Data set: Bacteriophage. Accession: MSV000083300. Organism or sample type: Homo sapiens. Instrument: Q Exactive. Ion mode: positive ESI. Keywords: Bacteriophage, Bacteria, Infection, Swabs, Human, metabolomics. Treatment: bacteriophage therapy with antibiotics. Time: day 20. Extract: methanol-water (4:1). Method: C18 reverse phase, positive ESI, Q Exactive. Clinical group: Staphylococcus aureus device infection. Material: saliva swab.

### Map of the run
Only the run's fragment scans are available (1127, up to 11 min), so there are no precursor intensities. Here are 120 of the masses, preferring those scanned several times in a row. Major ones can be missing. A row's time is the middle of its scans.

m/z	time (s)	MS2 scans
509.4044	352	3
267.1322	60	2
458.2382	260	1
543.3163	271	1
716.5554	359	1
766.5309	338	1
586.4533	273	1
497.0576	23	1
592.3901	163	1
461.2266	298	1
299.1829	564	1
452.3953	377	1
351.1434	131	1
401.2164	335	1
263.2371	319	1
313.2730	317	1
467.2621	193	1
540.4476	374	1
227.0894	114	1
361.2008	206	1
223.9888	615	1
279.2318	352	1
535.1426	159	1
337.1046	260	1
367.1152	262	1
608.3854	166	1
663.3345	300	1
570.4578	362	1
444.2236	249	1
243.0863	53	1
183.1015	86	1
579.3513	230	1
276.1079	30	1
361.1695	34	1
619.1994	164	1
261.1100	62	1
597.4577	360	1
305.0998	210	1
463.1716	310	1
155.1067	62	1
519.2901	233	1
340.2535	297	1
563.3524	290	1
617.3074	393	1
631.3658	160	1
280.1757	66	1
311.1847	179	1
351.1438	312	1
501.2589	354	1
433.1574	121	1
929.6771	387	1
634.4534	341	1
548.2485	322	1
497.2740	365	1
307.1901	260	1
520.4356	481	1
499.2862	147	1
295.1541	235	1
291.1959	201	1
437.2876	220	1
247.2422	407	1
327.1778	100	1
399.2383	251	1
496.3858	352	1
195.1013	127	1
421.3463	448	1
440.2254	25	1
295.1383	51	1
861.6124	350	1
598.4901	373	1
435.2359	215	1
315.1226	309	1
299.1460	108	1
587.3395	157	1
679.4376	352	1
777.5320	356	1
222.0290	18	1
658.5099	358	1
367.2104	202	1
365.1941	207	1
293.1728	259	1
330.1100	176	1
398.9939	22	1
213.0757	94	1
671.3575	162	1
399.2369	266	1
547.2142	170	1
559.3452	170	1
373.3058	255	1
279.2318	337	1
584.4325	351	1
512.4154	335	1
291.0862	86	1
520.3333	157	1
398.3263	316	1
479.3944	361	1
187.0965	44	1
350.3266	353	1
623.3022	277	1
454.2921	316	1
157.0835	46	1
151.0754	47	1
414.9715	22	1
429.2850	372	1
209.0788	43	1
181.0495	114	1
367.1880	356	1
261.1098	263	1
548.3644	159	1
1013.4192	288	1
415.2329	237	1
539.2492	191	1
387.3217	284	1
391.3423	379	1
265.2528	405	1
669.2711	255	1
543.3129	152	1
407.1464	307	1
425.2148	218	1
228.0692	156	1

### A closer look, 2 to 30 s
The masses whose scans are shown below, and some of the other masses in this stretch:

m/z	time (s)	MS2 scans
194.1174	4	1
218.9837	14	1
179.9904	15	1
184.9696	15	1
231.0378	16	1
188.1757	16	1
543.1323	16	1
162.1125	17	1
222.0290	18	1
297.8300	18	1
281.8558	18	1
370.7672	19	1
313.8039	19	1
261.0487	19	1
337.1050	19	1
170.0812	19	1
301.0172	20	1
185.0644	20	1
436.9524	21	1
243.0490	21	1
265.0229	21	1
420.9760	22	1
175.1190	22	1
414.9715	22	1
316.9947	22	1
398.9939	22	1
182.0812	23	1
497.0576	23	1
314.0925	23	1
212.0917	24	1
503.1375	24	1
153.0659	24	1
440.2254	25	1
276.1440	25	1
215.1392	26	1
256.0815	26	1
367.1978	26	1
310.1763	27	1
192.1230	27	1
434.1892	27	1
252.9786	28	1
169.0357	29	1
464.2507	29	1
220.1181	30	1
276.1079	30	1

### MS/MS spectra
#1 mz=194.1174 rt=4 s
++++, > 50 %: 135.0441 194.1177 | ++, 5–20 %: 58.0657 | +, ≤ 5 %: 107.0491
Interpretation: Ion C11H16NO2+, likely [M]+ of C11H16NO2; structure open.
Structure candidates for C11H16NO2 [M]+, most likely first:
(4-carboxyphenyl)methyl-trimethylazanium, C[N+](C)(C)Cc1ccc(C(=O)O)cc1: 0.51
(3-carboxyphenyl)methyl-trimethylazanium, C[N+](C)(C)Cc1cccc(C(=O)O)c1: 0.06
none of these: 0.43
Fragment ions:
194.1177: C11H16NO2+ precursor
135.0441: C8H7O2+ (loss of C3H9N)
107.0491: C7H7O+ (loss of C4H9NO)
58.0657: C3H8N+ (loss of C8H8O2)

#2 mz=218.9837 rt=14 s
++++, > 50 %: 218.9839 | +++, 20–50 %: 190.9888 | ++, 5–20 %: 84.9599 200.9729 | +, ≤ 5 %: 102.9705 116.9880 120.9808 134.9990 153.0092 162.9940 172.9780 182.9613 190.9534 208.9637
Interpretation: Likely calcium adduct ion: CaC8H5NO4+.

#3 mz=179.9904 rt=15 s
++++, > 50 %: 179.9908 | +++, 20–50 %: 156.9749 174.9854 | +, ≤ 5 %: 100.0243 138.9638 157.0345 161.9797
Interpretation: Reads as inorganic or metal-containing ion.

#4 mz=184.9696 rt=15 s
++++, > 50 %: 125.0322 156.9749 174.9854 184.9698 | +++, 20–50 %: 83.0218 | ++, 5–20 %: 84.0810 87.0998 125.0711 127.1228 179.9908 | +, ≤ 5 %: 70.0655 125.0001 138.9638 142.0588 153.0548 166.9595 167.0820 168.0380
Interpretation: Reads as inorganic or metal-containing ion.

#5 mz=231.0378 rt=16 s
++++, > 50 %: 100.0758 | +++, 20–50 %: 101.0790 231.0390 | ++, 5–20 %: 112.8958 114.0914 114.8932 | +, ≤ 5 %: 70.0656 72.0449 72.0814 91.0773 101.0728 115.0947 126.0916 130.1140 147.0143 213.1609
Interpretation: No confident formula. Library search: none.

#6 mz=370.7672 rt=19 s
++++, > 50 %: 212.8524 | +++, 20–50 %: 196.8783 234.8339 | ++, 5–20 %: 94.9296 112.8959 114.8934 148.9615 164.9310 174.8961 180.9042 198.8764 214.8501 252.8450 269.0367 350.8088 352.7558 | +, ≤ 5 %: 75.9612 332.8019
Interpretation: Reads as inorganic or metal-containing ion.

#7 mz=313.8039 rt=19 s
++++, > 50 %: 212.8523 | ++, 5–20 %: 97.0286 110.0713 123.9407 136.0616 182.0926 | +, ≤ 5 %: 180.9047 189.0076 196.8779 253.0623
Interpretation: By mass alone: 110.0713 C5H8N3+, 97.0286 C5H5O2+. No confident formula. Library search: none.

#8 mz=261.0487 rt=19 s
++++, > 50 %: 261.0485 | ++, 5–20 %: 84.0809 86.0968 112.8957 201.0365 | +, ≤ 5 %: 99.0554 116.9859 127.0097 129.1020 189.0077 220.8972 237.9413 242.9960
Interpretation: By mass alone: 99.0554 C4H7N2O+. No confident formula. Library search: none.

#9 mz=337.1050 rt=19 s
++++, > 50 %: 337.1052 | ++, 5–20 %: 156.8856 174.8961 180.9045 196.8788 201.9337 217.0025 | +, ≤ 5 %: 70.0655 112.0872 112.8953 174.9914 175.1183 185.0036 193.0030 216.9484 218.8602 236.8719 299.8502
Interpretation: By mass alone: 112.0872 C5H10N3+, 70.0655 C4H8N+. No confident formula. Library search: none.

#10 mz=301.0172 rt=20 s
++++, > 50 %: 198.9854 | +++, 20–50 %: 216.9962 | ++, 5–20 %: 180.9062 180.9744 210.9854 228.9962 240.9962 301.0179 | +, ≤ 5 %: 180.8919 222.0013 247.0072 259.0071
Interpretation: Reads as inorganic or metal-containing ion. This scan alone may not settle the call.

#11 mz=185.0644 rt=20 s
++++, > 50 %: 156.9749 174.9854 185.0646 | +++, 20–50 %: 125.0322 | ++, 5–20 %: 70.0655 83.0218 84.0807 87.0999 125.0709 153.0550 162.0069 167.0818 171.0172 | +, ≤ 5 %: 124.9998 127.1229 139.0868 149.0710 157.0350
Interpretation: No confident formula. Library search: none.

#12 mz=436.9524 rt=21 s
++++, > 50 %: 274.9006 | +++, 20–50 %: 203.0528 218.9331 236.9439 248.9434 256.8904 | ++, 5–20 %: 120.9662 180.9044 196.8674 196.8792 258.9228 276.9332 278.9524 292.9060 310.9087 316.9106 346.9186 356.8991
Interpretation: Reads as inorganic or metal-containing ion.

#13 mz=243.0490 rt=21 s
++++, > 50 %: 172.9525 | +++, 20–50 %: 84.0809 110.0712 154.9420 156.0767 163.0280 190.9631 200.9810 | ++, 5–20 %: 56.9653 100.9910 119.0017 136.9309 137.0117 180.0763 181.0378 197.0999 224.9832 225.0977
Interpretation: No confident formula. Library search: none.

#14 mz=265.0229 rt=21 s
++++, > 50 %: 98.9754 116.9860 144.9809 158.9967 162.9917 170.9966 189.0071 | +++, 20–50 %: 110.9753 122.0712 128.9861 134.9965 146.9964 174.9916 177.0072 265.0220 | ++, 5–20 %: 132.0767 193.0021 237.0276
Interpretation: Likely calcium adduct ion: CaC7H13O8+.

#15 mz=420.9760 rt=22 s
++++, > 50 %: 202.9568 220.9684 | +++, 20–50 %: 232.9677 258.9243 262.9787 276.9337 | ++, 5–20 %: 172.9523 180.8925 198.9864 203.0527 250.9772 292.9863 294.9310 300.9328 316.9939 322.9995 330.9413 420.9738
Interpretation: Reads as inorganic or metal-containing ion.

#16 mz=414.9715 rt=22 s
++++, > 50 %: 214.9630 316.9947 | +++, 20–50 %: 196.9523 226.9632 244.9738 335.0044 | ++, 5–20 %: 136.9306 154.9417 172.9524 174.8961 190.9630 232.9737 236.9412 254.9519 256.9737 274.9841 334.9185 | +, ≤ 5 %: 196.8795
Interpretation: Reads as inorganic or metal-containing ion.

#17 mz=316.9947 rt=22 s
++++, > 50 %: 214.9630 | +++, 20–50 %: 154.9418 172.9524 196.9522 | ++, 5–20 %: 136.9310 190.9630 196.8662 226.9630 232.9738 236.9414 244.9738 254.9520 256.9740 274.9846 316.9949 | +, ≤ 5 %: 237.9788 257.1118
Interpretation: Reads as inorganic or metal-containing ion.

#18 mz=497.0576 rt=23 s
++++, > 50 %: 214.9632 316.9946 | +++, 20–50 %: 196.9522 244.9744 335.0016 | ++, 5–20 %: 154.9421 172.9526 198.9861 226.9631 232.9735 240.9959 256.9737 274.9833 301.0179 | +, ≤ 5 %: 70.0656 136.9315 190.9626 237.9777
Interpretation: Reads as inorganic or metal-containing ion.

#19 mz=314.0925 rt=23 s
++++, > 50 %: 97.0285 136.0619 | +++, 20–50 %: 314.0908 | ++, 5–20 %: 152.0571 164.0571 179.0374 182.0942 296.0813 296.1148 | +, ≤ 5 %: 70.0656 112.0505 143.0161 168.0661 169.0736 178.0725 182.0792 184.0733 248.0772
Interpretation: [M+H]+ of C11H15N5O4S, probably 5'-Deoxy-5'-(methylsulfinyl)adenosine, C[S+]([O-])CC1OC(n2cnc3c(N)ncnc32)C(O)C1O. Likely class: 5'-deoxyribonucleosides.
Structure candidates for C11H15N5O4S [M+H]+, most likely first:
5'-Deoxy-5'-(methylsulfinyl)adenosine, C[S+]([O-])CC1OC(n2cnc3c(N)ncnc32)C(O)C1O: 0.70
none of these: 0.30
Fragment ions:
314.0908: C11H16N5O4S+ precursor
296.0813: C11H14N5O3S+ (loss of H2O)
179.0374: C6H11O4S+ (piece *C1OC(C[S+](C)[O-])C(O)C1O)
168.0661: C8H10NO3+ (loss of C3H6N4OS)
164.0571: C6H6N5O+ (loss of C5H10O3S)
152.0571: C5H6N5O+ (loss of C6H10O3S)
143.0161: C6H7O2S+ (loss of C5H9N5O2)
136.0619: C5H6N5+ protonated adenine
97.0285: C5H5O2+

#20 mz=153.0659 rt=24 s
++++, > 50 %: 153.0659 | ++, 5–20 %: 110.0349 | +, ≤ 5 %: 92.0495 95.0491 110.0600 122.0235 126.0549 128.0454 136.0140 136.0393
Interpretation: The ion is C7H9N2O2+. Likely class: Pyridines and derivatives.
Fragment ions:
153.0659: C7H9N2O2+ precursor
136.0393: C7H6NO2+ (loss of NH3)
126.0549: C6H8NO2+ (loss of HCN)
122.0235: C6H4NO2+ (loss of CH5N)
110.0600: C6H8NO+ (loss of HNCO)
95.0491: C6H7O+ (loss of CH2N2O)
92.0495: C6H6N+ (loss of CH3NO2)

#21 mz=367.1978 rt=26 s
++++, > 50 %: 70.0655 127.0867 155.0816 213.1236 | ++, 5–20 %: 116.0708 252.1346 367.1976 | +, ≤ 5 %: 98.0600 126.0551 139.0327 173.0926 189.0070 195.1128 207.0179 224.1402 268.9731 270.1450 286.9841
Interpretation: [M+H]+ of C17H26N4O5; a weak lead is NCC(=O)N1CCCC1C(=O)N1CCCC1C(=O)N1CCCC1C(=O)O or something close to it. Likely class: Polypeptides.
Fragment ions:
367.1976: C17H27N4O5+ precursor
252.1346: C12H18N3O3+ (loss of C5H9NO2)
213.1236: C10H17N2O3+ (loss of C7H10N2O2)
173.0926: C7H13N2O3+ (loss of C10H14N2O2)
155.0816: C7H11N2O2+
127.0867: C6H11N2O+
116.0708: C5H10NO2+
70.0655: C4H8N+

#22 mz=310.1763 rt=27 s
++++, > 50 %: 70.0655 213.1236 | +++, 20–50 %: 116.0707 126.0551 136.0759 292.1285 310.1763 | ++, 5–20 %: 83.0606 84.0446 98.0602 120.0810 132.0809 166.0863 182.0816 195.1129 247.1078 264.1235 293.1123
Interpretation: [M+H]+ of C15H23N3O4; probably Pro-Pro-Pro, O=C(O)C1CCCN1C(=O)C1CCCN1C(=O)C1CCCN1 or a near isomer. Likely class: Polypeptides.
Fragment ions:
310.1763: C15H24N3O4+ precursor
264.1235: C14H18NO4+ (loss of CH6N2)
247.1078: C13H15N2O3+
213.1236: C10H17N2O3+ (loss of C5H7NO)
195.1129: C10H15N2O2+ (loss of C5H9NO2)
182.0816: C9H12NO3+ (loss of C6H12N2O)
166.0863: C9H12NO2+ (loss of C6H12N2O2)
136.0759: C8H10NO+ (loss of C7H14N2O3)
132.0809: C9H10N+ (loss of C6H14N2O4)
126.0551: C6H8NO2+ (loss of C9H16N2O2)
120.0810: C8H10N+ (loss of C7H14N2O4)
116.0707: C5H10NO2+ (loss of C10H14N2O2)
98.0602: C5H8NO+
84.0446: C4H6NO+
83.0606: C4H7N2+
70.0655: C4H8N+

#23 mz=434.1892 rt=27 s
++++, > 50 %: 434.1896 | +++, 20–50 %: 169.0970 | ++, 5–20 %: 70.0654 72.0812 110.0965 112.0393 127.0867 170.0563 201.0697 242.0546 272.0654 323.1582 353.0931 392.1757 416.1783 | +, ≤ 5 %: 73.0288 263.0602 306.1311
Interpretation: Tentative composition C17H32N5O4S2+.
Fragment ions:
434.1896: C17H32N5O4S2+ precursor
416.1783: C17H30N5O3S2+ (loss of H2O)
323.1582: C12H27N4O2S2+ (loss of C5H5NO2)
306.1311: C12H24N3O2S2+ (loss of C5H8N2O2)
272.0654: C11H16N2O2S2+•
242.0546: C10H14N2OS2+•
170.0563: C6H8N3O3+
169.0970: C8H13N2O2+
127.0867: C6H11N2O+
112.0393: C5H6NO2+
110.0965: C7H12N+
73.0288: C3H5O2+
72.0812: C4H10N+
70.0654: C4H8N+

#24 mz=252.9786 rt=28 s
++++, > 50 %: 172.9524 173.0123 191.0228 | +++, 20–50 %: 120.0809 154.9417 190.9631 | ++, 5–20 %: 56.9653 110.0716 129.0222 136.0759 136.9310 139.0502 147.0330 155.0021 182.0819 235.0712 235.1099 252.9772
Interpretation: Reads as metal adduct ion.

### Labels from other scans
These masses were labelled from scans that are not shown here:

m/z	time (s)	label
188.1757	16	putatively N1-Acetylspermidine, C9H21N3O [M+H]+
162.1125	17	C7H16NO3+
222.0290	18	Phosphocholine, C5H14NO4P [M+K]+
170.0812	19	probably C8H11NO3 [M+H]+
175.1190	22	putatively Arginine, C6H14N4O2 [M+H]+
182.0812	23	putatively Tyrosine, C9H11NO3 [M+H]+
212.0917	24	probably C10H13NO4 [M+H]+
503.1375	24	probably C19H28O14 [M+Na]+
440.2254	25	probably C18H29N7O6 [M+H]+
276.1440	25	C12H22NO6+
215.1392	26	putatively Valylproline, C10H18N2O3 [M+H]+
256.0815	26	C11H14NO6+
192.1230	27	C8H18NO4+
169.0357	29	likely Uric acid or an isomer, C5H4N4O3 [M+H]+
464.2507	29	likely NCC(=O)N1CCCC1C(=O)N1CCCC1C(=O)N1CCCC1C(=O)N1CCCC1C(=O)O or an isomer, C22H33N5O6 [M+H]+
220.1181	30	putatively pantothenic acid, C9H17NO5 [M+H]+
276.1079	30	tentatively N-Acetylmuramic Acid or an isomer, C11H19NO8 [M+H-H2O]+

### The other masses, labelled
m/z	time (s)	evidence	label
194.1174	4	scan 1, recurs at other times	probably C11H16NO2 [M]+ (perhaps background, or a peak's tail)
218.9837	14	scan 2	probably a calcium adduct ion
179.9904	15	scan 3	probably an inorganic or metal-containing ion
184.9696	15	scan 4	probably an inorganic or metal-containing ion
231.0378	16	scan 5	unlabelled
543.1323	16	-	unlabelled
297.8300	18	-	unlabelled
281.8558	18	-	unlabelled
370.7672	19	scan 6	probably an inorganic or metal-containing ion
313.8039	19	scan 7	unlabelled
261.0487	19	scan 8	unlabelled
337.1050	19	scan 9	unlabelled
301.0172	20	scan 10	probably an inorganic or metal-containing ion
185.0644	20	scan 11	unlabelled
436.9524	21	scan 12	probably an inorganic or metal-containing ion
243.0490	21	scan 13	unlabelled
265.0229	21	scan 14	probably a calcium adduct ion
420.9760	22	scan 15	probably an inorganic or metal-containing ion
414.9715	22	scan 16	probably an inorganic or metal-containing ion
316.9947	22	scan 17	probably an inorganic or metal-containing ion
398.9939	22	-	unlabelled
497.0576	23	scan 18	probably an inorganic or metal-containing ion
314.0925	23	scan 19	likely 5'-Deoxy-5'-(methylsulfinyl)adenosine, C11H15N5O4S [M+H]+
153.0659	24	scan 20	C7H9N2O2+
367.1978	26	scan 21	tentatively NCC(=O)N1CCCC1C(=O)N1CCCC1C(=O)N1CCCC1C(=O)O or an isomer, C17H26N4O5 [M+H]+
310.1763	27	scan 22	likely Pro-Pro-Pro or an isomer, C15H23N3O4 [M+H]+
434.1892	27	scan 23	tentatively C17H32N5O4S2+
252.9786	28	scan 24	probably a metal adduct ion